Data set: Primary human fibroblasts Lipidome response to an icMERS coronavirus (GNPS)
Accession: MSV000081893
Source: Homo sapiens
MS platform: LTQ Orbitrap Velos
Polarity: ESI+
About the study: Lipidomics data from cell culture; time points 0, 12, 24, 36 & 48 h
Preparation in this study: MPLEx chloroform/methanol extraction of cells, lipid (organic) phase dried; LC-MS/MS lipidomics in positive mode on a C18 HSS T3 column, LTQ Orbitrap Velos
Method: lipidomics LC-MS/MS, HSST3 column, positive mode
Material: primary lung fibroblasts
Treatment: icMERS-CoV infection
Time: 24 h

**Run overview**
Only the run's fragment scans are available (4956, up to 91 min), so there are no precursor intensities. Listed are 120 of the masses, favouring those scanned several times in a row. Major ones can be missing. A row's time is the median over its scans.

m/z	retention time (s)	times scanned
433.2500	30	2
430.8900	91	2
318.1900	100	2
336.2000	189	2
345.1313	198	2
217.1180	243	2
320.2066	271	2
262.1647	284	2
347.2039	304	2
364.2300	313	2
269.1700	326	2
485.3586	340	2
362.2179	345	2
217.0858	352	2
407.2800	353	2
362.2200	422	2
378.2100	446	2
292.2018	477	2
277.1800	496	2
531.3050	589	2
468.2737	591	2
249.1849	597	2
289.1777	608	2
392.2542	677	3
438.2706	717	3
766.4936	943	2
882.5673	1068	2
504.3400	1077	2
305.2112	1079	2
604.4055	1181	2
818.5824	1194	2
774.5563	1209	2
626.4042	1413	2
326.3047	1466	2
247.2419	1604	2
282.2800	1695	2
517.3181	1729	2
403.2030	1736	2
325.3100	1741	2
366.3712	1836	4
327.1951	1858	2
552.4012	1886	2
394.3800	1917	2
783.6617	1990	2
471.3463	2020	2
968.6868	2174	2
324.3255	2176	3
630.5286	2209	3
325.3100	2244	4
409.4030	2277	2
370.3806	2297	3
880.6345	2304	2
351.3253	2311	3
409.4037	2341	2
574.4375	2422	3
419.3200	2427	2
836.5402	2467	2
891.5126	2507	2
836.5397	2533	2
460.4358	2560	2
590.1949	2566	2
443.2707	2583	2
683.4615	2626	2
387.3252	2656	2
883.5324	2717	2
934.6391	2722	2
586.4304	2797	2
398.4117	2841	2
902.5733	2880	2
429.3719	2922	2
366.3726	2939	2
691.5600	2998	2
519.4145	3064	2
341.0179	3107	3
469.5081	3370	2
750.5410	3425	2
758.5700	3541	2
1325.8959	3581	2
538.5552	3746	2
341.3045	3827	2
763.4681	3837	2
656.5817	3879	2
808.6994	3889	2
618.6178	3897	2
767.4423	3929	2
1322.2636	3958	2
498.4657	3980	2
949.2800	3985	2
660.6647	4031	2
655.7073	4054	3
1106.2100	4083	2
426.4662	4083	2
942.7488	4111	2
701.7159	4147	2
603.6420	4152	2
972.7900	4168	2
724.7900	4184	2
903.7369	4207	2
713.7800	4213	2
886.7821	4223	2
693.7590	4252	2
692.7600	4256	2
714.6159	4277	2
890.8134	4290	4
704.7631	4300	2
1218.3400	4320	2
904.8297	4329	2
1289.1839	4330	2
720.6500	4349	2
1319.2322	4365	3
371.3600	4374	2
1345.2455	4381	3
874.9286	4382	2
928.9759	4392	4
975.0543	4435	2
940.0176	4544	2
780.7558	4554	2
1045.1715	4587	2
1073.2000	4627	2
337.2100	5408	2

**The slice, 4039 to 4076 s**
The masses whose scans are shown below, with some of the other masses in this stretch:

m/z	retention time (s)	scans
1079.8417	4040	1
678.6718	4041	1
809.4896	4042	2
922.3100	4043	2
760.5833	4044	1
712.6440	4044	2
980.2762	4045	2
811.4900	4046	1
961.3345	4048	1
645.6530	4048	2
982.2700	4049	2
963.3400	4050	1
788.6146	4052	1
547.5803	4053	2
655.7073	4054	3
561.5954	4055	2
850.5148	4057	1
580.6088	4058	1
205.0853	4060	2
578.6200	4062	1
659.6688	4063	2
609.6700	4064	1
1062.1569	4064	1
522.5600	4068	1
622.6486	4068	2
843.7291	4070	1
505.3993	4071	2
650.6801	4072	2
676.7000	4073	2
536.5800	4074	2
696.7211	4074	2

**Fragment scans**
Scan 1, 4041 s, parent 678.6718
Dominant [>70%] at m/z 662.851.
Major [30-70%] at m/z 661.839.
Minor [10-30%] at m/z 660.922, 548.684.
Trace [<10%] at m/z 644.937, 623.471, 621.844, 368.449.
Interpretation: Likely inorganic or metal-containing ion.

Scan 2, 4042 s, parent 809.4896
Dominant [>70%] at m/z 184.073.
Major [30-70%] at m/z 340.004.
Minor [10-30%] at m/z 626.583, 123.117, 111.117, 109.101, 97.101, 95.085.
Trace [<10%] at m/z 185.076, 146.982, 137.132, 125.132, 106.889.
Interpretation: By mass alone: 137.132 C10H17+, 123.117 C9H15+, 111.117 C8H15+, 109.101 C8H13+, 97.101 C7H13+, 95.085 C7H11+.

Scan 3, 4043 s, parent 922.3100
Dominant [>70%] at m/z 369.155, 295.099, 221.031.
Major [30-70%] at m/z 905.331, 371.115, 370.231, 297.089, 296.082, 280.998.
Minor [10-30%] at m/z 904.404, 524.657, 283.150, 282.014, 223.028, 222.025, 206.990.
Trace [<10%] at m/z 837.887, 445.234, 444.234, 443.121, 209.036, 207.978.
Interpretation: Likely siloxane background ion. A better scan would help confirm this.

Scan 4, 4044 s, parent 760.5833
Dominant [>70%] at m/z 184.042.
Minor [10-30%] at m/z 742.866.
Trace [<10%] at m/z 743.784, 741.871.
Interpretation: Ion formula probably C42H83NO8P+. A better scan would help confirm this.

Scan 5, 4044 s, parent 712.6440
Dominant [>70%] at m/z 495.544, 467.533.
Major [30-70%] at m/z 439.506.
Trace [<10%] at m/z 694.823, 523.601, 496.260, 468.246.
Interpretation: Composition C43H86NO6+; not identified further. A better scan would help confirm this.

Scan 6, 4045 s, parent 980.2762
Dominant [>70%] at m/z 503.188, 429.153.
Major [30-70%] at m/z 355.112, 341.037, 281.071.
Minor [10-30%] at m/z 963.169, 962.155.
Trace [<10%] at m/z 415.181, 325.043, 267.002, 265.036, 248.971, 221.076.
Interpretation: Likely siloxane background ion. A better scan would help confirm this.

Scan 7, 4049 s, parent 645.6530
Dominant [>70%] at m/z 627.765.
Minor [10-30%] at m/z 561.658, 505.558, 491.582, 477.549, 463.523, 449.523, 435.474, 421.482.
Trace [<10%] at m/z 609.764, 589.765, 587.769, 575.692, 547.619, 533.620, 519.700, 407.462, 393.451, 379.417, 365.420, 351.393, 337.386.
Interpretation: Likely inorganic or metal-containing ion.

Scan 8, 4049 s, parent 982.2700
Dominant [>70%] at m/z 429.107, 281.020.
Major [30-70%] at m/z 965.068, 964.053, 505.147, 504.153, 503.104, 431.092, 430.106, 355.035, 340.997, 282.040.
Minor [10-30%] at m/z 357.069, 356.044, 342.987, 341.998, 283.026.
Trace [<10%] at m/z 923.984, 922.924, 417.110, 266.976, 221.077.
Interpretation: Likely siloxane background ion. A better scan would help confirm this.

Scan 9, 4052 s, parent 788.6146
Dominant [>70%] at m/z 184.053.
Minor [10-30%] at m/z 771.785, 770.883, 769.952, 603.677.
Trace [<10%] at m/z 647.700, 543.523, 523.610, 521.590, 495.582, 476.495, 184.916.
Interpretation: Ion formula probably C44H87NO8P+.

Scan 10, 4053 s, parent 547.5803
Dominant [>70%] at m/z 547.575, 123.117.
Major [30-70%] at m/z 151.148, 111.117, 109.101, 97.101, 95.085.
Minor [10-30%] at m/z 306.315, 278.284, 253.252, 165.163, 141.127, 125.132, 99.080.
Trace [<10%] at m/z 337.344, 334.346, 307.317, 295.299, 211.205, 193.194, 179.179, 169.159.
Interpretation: Candidate ion formulas, none certain: C38H75O+ 0.60. Top candidate: [M+H]+ of C38H74O. If C38H75O+: fragments: 337.344 C23H45O+, 295.299 C20H39O+, 253.252 C17H33O+, 211.205 C14H27O+, 193.194 C14H25+, 179.179 C13H23+, 169.159 C11H21O+, 165.163 C12H21+, 151.148 C11H19+, 141.127 C9H17O+, 125.132 C9H17+, 123.117 C9H15+, 111.117 C8H15+, 109.101 C8H13+, 99.080 C6H11O+, 97.101 C7H13+, 95.085 C7H11+.

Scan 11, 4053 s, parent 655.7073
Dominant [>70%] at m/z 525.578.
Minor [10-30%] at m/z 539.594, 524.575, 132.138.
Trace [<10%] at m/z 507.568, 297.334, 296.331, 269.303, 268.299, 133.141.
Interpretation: Likely inorganic or metal-containing ion.

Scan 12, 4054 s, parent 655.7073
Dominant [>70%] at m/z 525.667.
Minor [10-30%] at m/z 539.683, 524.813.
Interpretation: Likely inorganic or metal-containing ion.

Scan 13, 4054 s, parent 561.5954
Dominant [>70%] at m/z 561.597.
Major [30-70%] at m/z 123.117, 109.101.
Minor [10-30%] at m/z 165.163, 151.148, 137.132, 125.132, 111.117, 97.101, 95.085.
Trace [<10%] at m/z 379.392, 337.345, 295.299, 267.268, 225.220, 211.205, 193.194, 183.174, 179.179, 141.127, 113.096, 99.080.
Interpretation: Ion formula probably C39H77O+.
Possible structures for C39H76O [M+H]+ (probability): nonatriacont-30-en-2-one, CCCCCCCCC=CCCCCCCCCCCCCCCCCCCCCCCCCCCCC(C)=O (35%); something else (65%)
Peak formulas, by exact mass: m/z 95.085 C7H11+; m/z 97.101 C7H13+; m/z 99.080 C6H11O+; m/z 109.101 C8H13+; m/z 111.117 C8H15+; m/z 113.096 C7H13O+; m/z 123.117 C9H15+; m/z 125.132 C9H17+; m/z 137.132 C10H17+; m/z 141.127 C9H17O+; m/z 151.148 C11H19+; m/z 165.163 C12H21+; m/z 179.179 C13H23+; m/z 183.174 C12H23O+; m/z 193.194 C14H25+; m/z 211.205 C14H27O+; m/z 225.220 C15H29O+; m/z 267.268 C18H35O+; m/z 295.299 C20H39O+; m/z 337.345 C23H45O+; m/z 379.392 C26H51O+; m/z 561.597 C39H77O+ precursor

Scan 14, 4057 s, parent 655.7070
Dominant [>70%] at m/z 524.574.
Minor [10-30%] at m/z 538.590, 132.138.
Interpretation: Likely inorganic or metal-containing ion.

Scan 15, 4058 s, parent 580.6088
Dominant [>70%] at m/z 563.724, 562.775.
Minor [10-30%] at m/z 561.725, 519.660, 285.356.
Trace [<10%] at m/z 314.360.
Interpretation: Likely inorganic or metal-containing ion.

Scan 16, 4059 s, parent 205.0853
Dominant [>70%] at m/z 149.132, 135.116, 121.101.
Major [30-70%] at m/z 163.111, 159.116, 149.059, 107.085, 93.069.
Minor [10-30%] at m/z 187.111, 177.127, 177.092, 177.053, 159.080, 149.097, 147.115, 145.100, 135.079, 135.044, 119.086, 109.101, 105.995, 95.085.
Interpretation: Composition C12H13O3+; not identified further.

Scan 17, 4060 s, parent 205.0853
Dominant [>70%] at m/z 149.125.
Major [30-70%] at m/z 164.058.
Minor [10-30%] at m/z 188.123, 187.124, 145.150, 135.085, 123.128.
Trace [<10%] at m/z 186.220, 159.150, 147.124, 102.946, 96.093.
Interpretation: Composition C12H13O3+; not identified further. A better scan would help confirm this. Much of the strong signal is not assigned to this ion.

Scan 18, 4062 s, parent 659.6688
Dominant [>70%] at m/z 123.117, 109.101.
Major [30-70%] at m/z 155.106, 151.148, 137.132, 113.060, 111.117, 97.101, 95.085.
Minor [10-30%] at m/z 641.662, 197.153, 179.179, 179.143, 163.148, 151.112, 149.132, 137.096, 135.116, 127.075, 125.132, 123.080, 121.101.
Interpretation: Candidate ion formulas, none certain: C45H87O2+ 0.76. If C45H87O2+: peaks explained: 197.153 C12H21O2+, 179.179 C13H23+, 179.143 C12H19O+, 163.148 C12H19+, 155.106 C9H15O2+, 151.148 C11H19+, 151.112 C10H15O+, 149.132 C11H17+, 137.132 C10H17+, 137.096 C9H13O+, 135.116 C10H15+, 127.075 C7H11O2+, 125.132 C9H17+, 123.117 C9H15+, 123.080 C8H11O+, 121.101 C9H13+, 113.060 C6H9O2+, 111.117 C8H15+, 109.101 C8H13+, 97.101 C7H13+, 95.085 C7H11+.

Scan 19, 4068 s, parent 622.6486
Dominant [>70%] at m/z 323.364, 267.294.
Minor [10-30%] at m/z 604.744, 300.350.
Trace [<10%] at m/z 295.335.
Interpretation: Ion formula probably C41H84NO2+. A better scan would help confirm this.

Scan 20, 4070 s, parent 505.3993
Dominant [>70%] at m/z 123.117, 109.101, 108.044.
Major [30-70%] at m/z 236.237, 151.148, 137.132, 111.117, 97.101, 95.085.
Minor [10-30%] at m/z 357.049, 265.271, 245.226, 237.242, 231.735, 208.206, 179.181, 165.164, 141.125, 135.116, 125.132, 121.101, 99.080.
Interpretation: Candidate ion formulas, none certain: C30H53N2O4+ 0.65. Top candidate: [M+H]+ of C30H52N2O4. If C30H53N2O4+: peaks explained: 245.226 C18H29+, 236.237 C16H30N+, 208.206 C14H26N+, 165.164 C12H21+, 151.148 C11H19+, 137.132 C10H17+, 135.116 C10H15+, 125.132 C9H17+, 123.117 C9H15+, 121.101 C9H13+, 111.117 C8H15+, 109.101 C8H13+, 108.044 C6H6NO+, 99.080 C6H11O+, 97.101 C7H13+, 95.085 C7H11+.

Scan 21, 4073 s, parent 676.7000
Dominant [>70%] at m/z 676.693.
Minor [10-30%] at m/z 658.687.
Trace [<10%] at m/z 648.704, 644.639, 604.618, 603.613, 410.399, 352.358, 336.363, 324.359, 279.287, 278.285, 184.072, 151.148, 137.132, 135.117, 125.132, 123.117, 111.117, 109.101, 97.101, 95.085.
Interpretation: Losses from the precursor: H2O to 658.687, CO to 648.704. By mass alone: 151.148 C11H19+, 137.132 C10H17+, 135.117 C10H15+, 125.132 C9H17+, 123.117 C9H15+, 111.117 C8H15+, 109.101 C8H13+, 97.101 C7H13+, 95.085 C7H11+.

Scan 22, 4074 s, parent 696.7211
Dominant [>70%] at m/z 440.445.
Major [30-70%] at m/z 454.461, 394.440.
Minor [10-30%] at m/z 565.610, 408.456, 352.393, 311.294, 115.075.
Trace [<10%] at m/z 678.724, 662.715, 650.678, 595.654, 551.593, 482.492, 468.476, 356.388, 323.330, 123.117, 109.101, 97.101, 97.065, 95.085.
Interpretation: By mass alone: 123.117 C9H15+, 109.101 C8H13+, 97.101 C7H13+, 95.085 C7H11+. Candidate ion formulas, none certain: C45H94NO3+ 0.30.

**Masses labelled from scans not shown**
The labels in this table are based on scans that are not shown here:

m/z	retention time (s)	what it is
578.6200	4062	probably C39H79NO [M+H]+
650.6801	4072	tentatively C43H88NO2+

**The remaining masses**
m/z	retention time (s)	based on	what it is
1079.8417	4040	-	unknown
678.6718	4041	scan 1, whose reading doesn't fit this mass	unknown
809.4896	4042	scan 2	unknown
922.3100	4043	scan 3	probably a siloxane background ion
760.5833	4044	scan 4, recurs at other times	tentatively C42H83NO8P+ (perhaps background, or a peak's tail)
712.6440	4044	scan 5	probably C43H86NO6+
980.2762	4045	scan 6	probably a siloxane background ion
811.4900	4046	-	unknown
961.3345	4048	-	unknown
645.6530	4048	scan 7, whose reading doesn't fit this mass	unknown
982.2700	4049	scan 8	probably a siloxane background ion
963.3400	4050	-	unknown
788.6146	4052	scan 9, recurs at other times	tentatively C44H87NO8P+ (perhaps background, or a peak's tail)
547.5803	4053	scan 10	unknown
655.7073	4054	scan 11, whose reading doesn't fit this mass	unknown
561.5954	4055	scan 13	tentatively C39H77O+
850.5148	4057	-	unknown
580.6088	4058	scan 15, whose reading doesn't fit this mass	unknown
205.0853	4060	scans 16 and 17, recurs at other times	probably C12H13O3+ (perhaps background, or a peak's tail)
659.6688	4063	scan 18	unknown
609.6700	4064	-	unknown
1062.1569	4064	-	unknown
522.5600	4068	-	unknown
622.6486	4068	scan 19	tentatively C41H84NO2+
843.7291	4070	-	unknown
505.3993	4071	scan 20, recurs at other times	unknown (perhaps background, or a peak's tail)
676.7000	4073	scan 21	unknown
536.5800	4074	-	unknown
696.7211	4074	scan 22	unknown